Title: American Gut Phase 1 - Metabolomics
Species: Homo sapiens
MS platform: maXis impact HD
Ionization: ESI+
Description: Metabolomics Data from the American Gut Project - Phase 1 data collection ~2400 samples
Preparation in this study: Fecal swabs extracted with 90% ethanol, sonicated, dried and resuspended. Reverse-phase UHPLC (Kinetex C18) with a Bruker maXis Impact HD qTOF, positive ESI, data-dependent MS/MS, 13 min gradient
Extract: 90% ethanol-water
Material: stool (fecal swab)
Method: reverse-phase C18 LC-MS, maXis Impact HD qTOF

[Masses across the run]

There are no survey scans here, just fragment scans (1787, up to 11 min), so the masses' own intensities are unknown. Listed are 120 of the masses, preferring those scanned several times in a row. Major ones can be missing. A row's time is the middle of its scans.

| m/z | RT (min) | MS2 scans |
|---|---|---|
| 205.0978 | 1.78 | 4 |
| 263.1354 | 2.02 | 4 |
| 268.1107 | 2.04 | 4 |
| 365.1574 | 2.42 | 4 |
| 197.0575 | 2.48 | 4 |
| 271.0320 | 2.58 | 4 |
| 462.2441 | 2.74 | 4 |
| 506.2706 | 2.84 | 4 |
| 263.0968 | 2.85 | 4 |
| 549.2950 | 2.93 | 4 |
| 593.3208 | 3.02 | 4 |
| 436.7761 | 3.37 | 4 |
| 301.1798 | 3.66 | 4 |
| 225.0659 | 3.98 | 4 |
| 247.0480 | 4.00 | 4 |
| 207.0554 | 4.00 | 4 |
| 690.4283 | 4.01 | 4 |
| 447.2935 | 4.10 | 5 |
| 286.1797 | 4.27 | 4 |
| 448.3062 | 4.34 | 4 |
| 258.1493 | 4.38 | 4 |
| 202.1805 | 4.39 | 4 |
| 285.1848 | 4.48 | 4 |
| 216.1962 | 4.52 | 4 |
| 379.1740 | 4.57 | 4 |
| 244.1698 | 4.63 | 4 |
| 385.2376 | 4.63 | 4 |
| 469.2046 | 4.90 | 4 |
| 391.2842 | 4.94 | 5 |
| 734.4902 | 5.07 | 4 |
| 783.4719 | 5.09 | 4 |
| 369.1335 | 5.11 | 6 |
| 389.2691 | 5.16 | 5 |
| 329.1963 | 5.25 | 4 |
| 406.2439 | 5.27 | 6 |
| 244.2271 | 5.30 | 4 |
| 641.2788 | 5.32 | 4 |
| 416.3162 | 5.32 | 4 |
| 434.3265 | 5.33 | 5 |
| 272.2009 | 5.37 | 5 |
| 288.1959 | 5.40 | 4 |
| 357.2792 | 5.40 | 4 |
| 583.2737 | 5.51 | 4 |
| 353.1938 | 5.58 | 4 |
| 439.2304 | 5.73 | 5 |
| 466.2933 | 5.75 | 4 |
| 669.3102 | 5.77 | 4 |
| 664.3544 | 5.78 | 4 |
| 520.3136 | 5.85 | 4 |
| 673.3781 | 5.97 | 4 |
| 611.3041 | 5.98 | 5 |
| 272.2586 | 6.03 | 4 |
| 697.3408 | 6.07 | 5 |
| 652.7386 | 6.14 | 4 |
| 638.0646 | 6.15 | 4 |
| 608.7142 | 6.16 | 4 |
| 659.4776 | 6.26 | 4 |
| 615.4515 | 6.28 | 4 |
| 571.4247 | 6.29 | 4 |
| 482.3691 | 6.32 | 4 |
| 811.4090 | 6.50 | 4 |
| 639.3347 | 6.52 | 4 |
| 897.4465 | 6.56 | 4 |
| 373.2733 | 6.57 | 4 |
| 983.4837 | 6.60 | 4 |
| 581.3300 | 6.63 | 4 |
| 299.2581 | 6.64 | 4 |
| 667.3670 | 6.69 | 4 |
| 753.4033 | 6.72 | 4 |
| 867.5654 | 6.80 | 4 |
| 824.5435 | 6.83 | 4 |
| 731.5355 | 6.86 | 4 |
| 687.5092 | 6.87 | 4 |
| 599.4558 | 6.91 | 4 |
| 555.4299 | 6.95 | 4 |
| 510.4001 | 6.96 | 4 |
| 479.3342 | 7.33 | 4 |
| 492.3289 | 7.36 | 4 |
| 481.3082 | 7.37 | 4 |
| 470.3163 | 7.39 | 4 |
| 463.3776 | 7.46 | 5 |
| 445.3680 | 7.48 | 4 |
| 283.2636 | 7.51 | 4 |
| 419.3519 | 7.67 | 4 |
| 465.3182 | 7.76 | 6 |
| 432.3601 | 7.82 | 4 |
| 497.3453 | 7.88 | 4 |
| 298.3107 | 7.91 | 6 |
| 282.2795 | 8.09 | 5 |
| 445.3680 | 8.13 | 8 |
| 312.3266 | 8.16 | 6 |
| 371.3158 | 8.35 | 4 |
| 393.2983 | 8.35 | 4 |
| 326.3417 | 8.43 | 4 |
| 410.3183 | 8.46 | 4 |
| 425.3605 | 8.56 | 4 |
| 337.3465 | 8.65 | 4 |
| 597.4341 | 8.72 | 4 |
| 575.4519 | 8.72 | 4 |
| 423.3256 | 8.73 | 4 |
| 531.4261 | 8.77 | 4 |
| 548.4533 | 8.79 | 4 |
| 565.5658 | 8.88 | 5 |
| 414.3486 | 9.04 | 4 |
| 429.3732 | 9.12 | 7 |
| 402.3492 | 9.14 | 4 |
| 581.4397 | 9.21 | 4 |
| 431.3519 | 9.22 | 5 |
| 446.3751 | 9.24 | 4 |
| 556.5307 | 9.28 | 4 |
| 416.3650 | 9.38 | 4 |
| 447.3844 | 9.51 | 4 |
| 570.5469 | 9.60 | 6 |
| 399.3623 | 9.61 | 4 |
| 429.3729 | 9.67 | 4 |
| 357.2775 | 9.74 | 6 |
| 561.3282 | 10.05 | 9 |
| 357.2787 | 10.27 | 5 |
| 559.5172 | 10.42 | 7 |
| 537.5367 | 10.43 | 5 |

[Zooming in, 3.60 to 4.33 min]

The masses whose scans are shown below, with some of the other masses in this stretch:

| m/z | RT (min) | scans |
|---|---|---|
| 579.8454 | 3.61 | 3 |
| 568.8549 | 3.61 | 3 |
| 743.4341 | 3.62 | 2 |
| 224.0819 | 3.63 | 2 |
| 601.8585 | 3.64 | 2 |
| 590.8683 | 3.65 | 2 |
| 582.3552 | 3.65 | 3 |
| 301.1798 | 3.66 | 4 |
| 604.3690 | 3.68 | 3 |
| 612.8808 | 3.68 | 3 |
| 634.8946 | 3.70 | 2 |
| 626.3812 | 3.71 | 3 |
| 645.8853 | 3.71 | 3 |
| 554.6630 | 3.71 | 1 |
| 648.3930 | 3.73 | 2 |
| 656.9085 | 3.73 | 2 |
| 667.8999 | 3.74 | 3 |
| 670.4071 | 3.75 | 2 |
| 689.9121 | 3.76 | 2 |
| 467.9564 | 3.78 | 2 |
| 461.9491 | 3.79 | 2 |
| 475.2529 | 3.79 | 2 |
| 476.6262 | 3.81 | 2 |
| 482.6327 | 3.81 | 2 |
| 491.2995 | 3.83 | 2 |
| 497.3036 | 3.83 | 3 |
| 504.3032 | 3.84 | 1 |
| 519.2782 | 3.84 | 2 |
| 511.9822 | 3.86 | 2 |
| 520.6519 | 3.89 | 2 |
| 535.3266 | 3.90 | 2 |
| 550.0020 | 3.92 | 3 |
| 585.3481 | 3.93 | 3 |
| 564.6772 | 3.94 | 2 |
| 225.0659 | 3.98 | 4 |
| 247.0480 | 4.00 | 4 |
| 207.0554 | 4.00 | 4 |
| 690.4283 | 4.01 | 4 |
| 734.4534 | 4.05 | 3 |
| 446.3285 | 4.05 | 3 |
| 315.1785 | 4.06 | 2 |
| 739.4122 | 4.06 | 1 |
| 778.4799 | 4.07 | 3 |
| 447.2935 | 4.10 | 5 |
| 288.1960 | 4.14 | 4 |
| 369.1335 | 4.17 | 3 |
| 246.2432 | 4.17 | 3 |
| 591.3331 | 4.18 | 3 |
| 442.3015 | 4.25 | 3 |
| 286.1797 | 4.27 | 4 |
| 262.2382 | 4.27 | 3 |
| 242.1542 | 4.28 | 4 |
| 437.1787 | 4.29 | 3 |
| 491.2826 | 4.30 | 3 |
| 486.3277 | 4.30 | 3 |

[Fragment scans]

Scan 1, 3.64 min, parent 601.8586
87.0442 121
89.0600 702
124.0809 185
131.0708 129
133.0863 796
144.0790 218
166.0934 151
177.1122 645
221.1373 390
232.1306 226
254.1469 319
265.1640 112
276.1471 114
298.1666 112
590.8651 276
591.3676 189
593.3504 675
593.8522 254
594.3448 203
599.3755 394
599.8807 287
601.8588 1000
By mass alone: 133.0863 C6H13O3+, 131.0708 C6H11O3+, 89.0600 C4H9O2+, 87.0442 C4H7O2+. No formula scored well. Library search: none.

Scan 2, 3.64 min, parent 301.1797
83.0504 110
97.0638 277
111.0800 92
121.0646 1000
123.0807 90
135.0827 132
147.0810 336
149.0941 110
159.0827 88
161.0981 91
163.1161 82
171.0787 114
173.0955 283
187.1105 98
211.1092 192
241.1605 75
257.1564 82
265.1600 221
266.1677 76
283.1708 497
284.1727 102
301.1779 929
By mass alone: 123.0807 C8H11O+, 121.0646 C8H9O+, 111.0800 C7H11O+. No formula scored well. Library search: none.

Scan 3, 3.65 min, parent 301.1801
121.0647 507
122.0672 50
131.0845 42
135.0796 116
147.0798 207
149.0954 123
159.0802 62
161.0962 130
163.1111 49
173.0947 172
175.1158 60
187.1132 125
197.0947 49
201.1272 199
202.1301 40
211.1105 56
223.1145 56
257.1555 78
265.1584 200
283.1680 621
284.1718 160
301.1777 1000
Losses from the precursor: 2 H2O to 265.1584. By mass alone: 121.0647 C8H9O+. No formula scored well. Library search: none.

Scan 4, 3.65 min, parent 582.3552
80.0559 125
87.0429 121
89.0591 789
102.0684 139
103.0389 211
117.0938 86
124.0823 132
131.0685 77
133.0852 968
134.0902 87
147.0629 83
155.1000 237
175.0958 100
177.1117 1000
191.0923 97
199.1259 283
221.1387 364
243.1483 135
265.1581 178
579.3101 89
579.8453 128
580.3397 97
By mass alone: 103.0389 C4H7O3+. No formula scored well. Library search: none.

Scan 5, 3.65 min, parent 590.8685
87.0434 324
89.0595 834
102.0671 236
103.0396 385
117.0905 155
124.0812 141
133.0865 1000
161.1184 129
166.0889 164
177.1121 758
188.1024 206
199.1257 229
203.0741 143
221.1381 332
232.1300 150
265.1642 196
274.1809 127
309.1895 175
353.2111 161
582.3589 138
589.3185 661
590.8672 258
By mass alone: 117.0905 C6H13O2+, 89.0595 C4H9O2+. No formula scored well. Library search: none.

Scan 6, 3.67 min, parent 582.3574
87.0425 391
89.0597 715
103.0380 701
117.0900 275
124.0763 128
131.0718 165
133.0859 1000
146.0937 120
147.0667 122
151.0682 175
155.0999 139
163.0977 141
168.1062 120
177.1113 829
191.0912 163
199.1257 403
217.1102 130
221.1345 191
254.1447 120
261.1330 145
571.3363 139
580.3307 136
By mass alone: 163.0977 C8H11N4+, 147.0667 C7H7N4+, 133.0859 C6H13O3+, 89.0597 C4H9O2+. No formula scored well. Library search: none.

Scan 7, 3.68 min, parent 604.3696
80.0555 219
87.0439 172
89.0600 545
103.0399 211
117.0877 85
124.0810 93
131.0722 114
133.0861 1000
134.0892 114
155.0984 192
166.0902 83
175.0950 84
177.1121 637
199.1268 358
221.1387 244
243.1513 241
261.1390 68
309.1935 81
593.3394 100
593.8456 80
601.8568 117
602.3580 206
Composition C30H54NO11+; not identified further. This scan alone may not settle the call. (p = 0.94).
Peak formulas, by exact mass:
87.0439 C4H7O2+
89.0600 C4H9O2+
103.0399 C4H7O3+
131.0722 C9H9N+•
133.0861 C6H13O3+
177.1121 C8H17O4+
221.1387 C10H21O5+

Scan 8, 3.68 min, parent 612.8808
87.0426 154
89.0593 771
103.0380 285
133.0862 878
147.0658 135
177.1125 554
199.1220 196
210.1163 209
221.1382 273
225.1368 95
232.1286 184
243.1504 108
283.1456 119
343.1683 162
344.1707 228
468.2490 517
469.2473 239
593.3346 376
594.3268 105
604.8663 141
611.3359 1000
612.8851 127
By mass alone: 133.0862 C6H13O3+, 89.0593 C4H9O2+. No formula scored well. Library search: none.

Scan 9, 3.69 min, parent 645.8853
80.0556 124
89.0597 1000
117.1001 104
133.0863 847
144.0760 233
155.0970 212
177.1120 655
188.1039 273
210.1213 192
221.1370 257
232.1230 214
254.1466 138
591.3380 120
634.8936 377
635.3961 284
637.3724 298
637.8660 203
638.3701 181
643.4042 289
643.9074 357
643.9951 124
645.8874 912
By mass alone: 133.0863 C6H13O3+, 89.0597 C4H9O2+. No formula scored well. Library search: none.

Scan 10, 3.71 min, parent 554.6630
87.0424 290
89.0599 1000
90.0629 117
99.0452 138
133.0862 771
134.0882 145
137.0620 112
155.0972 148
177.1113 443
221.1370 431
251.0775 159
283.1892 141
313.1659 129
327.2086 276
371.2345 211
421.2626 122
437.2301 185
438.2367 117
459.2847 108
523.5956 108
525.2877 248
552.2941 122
By mass alone: 133.0862 C6H13O3+, 89.0599 C4H9O2+. No formula scored well. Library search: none.

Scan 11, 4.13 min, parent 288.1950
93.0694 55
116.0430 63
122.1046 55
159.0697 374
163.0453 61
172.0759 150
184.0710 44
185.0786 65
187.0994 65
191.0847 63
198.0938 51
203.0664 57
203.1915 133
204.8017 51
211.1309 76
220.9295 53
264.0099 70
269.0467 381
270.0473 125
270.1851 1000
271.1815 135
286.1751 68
Losses from the precursor: H2O to 270.1851. By mass alone: 93.0694 C7H9+. No formula scored well. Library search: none.

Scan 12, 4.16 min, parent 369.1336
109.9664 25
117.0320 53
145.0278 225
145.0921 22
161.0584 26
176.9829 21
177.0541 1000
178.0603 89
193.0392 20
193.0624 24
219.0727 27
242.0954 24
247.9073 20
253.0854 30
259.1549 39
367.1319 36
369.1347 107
Tentatively curcumin, COc1cc(C=CC(=O)CC(=O)C=Cc2ccc(O)c(OC)c2)ccc1O or a related isomer (C21H20O6, [M+H]+). This scan alone may not settle the call. (p = 0.54).
Peak formulas, by exact mass:
145.0278 C9H5O2+
177.0541 C10H9O3+

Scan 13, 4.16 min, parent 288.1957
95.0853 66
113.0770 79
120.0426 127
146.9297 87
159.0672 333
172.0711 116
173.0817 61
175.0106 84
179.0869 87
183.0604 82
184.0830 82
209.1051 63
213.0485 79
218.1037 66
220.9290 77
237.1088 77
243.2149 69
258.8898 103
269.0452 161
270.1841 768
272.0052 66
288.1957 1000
Composition C18H26NO2+; not identified further.

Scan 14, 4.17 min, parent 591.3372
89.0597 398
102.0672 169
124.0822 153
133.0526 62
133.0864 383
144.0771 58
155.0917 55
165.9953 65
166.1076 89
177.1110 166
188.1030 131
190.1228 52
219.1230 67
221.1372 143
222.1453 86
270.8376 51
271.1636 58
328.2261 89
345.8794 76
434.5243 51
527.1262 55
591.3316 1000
By mass alone: 166.1076 C6H16NO4+, 144.0771 C5H10N3O2+, 133.0864 C6H13O3+, 89.0597 C4H9O2+. No formula scored well. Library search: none.

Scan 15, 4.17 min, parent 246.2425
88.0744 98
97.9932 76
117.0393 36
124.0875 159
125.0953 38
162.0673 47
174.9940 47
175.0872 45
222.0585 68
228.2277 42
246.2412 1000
Composition C14H32NO2+; not identified further. This scan alone may not settle the call.

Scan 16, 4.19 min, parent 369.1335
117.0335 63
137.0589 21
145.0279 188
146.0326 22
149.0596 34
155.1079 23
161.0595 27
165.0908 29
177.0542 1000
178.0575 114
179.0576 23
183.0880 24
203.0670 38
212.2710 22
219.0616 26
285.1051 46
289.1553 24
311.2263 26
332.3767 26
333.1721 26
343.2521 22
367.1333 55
Tentatively curcumin, COc1cc(C=CC(=O)CC(=O)C=Cc2ccc(O)c(OC)c2)ccc1O or a related isomer (C21H20O6, [M+H]+). This scan alone may not settle the call. (p = 0.54).
Peak formulas, by exact mass:
117.0335 C8H5O+
145.0279 C9H5O2+
177.0542 C10H9O3+

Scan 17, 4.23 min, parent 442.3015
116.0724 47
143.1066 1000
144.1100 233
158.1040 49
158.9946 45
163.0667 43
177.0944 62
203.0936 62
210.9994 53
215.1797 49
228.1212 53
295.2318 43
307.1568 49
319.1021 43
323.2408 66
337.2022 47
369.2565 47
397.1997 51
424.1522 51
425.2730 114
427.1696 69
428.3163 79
Tentatively CCCCCC(=O)OCCOCCOCCOCCOCCOCCOCCO (C20H40O9, [M+NH4]+). This scan alone may not settle the call. (p = 0.70).
Possible structures for C20H40O9 [M+NH4]+ (probability):
CCCCCC(=O)OCCOCCOCCOCCOCCOCCOCCO: 70%
not listed: 30%
Peak formulas, by exact mass:
143.1066 C8H15O2+
215.1797 C16H23+
425.2730 C20H41O9+

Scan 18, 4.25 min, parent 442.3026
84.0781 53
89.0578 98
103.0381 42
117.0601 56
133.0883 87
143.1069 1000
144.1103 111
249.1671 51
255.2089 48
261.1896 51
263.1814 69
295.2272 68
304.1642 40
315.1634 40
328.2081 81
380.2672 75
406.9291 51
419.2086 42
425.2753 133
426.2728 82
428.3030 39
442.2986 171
Tentatively CCCCCC(=O)OCCOCCOCCOCCOCCOCCOCCO (C20H40O9, [M+NH4]+). This scan alone may not settle the call. (p = 0.52).
Possible structures for C20H40O9 [M+NH4]+ (probability):
CCCCCC(=O)OCCOCCOCCOCCOCCOCCOCCO: 52%
not listed: 48%
Peak formulas, by exact mass:
103.0381 C4H7O3+
143.1069 C8H15O2+
295.2272 C18H31O3+
425.2753 C20H41O9+
442.2986 C20H44NO9+ precursor

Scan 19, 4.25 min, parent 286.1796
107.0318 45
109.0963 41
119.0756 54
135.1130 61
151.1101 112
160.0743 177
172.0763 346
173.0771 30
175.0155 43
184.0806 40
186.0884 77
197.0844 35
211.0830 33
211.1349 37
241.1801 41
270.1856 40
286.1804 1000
Tentative composition C18H24NO2+. This scan alone may not settle the call.

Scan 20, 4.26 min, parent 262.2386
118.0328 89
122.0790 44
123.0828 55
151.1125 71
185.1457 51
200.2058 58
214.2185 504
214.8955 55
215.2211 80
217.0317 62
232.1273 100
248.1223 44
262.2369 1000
Tentative composition C14H32NO3+. This scan alone may not settle the call.

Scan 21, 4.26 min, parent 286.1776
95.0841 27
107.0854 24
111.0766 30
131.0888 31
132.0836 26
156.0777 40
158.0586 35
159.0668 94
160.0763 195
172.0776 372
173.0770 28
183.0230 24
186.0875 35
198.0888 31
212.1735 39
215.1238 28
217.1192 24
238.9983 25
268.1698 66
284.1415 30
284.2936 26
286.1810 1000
By mass alone: 159.0668 C8H7N4+, 107.0854 C8H11+. No formula scored well. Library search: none.

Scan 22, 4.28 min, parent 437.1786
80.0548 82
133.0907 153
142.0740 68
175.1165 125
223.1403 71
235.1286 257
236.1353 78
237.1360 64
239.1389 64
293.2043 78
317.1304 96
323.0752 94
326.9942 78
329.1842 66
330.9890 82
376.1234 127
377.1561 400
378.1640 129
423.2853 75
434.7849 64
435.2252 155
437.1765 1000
Composition C20H30NaO9+; not identified further. This scan alone may not settle the call.

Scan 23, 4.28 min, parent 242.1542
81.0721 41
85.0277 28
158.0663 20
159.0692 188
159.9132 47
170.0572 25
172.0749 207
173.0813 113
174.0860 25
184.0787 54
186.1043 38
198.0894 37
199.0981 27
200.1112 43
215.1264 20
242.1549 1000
Composition C16H20NO+; not identified further.

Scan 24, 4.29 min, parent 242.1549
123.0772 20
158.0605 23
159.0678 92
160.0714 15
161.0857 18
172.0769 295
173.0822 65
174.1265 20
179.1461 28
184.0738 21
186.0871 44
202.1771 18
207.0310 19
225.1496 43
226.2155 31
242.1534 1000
Composition C16H20NO+; not identified further. This scan alone may not settle the call.

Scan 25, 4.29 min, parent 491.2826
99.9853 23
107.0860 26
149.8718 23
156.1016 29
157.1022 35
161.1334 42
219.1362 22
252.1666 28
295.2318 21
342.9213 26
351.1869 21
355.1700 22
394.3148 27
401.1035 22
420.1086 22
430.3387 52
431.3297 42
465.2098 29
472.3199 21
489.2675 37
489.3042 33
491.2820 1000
Composition C22H44NaO10+; not identified further. This ion alone may not settle the call.

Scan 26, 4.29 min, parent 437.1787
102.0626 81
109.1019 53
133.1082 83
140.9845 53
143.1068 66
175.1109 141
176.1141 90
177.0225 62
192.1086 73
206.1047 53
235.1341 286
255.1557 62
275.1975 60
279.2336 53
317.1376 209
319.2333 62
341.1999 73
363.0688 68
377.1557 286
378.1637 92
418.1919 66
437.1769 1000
Tentative composition C20H30NaO9+.

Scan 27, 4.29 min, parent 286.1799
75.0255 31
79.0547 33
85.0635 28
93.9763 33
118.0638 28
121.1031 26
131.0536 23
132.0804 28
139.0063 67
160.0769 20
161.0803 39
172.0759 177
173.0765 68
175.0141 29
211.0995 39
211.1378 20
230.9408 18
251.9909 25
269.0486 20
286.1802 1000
Tentative composition C18H24NO2+. This ion alone may not settle the call.

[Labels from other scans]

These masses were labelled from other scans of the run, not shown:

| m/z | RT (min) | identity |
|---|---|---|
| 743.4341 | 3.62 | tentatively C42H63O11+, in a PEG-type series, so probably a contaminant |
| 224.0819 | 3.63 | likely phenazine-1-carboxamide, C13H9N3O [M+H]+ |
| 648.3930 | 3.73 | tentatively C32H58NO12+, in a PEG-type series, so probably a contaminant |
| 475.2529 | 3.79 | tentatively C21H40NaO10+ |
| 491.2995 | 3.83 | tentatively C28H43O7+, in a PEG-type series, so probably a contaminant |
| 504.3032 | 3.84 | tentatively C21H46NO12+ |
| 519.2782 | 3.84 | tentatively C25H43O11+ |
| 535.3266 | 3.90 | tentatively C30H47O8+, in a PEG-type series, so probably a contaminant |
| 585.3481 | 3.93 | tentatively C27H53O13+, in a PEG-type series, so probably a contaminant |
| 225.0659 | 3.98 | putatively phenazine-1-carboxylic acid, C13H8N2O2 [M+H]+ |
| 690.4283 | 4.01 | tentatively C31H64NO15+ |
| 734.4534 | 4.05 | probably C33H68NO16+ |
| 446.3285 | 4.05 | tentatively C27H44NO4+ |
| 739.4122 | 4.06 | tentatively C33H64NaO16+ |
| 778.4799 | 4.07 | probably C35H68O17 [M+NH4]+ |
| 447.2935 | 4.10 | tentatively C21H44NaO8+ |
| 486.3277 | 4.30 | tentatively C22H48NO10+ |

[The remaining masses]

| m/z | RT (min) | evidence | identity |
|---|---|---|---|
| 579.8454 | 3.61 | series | probably a PEG-type polymer or detergent, in a series 44.026 Da apart in neutral mass |
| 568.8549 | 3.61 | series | probably a PEG-type polymer or detergent, in a series 44.026 Da apart in neutral mass |
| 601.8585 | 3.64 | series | probably a PEG-type polymer or detergent, in a series 44.026 Da apart in neutral mass |
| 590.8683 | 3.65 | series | probably a PEG-type polymer or detergent, in a series 44.026 Da apart in neutral mass |
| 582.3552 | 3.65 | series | probably a PEG-type polymer or detergent, in a series 44.026 Da apart in neutral mass |
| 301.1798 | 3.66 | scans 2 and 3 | unassigned |
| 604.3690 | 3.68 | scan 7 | probably C30H54NO11+, in a PEG-type series, so probably a contaminant |
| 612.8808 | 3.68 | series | probably a PEG-type polymer or detergent, in a series 44.026 Da apart in neutral mass |
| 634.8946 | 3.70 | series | probably a PEG-type polymer or detergent, in a series 44.026 Da apart in neutral mass |
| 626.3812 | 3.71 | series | probably a PEG-type polymer or detergent, in a series 44.026 Da apart in neutral mass |
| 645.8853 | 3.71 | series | probably a PEG-type polymer or detergent, in a series 44.026 Da apart in neutral mass |
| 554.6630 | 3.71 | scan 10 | unassigned |
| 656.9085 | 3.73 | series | probably a PEG-type polymer or detergent, in a series 44.026 Da apart in neutral mass |
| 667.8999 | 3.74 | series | probably a PEG-type polymer or detergent, in a series 44.026 Da apart in neutral mass |
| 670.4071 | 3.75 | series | probably a PEG-type polymer or detergent, in a series 44.026 Da apart in neutral mass |
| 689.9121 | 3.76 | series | probably a PEG-type polymer or detergent, in a series 44.026 Da apart in neutral mass |
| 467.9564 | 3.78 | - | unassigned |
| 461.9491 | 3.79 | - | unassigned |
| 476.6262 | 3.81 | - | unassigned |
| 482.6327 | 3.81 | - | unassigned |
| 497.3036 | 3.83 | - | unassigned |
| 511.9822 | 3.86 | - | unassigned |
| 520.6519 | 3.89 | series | probably a PEG-type polymer or detergent, in a series 44.026 Da apart in neutral mass |
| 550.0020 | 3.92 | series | probably a PEG-type polymer or detergent, in a series 44.026 Da apart in neutral mass |
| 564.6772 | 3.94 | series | probably a PEG-type polymer or detergent, in a series 44.026 Da apart in neutral mass |
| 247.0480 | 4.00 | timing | probably [M+Na]+ of the molecule that gives 225.0659 (putatively phenazine-1-carboxylic acid) |
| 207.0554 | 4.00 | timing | probably [M+H-H2O]+ of the molecule that gives 225.0659 (putatively phenazine-1-carboxylic acid) |
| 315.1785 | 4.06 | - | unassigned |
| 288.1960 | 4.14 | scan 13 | probably C18H26NO2+ |
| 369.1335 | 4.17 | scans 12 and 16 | tentatively curcumin or an isomer, C21H20O6 [M+H]+ |
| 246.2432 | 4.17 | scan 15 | probably C14H32NO2+ |
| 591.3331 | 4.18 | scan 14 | unassigned |
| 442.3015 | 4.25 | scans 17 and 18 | tentatively CCCCCC(=O)OCCOCCOCCOCCOCCOCCOCCO, C20H40O9 [M+NH4]+, usually a lab contaminant |
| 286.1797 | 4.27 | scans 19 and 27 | tentatively C18H24NO2+ |
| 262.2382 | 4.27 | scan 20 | tentatively C14H32NO3+ |
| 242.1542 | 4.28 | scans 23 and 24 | probably C16H20NO+ |
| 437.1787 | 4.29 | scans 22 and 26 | probably C20H30NaO9+ |
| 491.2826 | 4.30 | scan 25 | probably C22H44NaO10+ |

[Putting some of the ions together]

- At 3.98 min, 3 masses probably come from one molecule, putatively phenazine-1-carboxylic acid (C13H8N2O2): 225.0659 [M+H]+, 247.0480 [M+Na]+ and 207.0554 [M+H-H2O]+.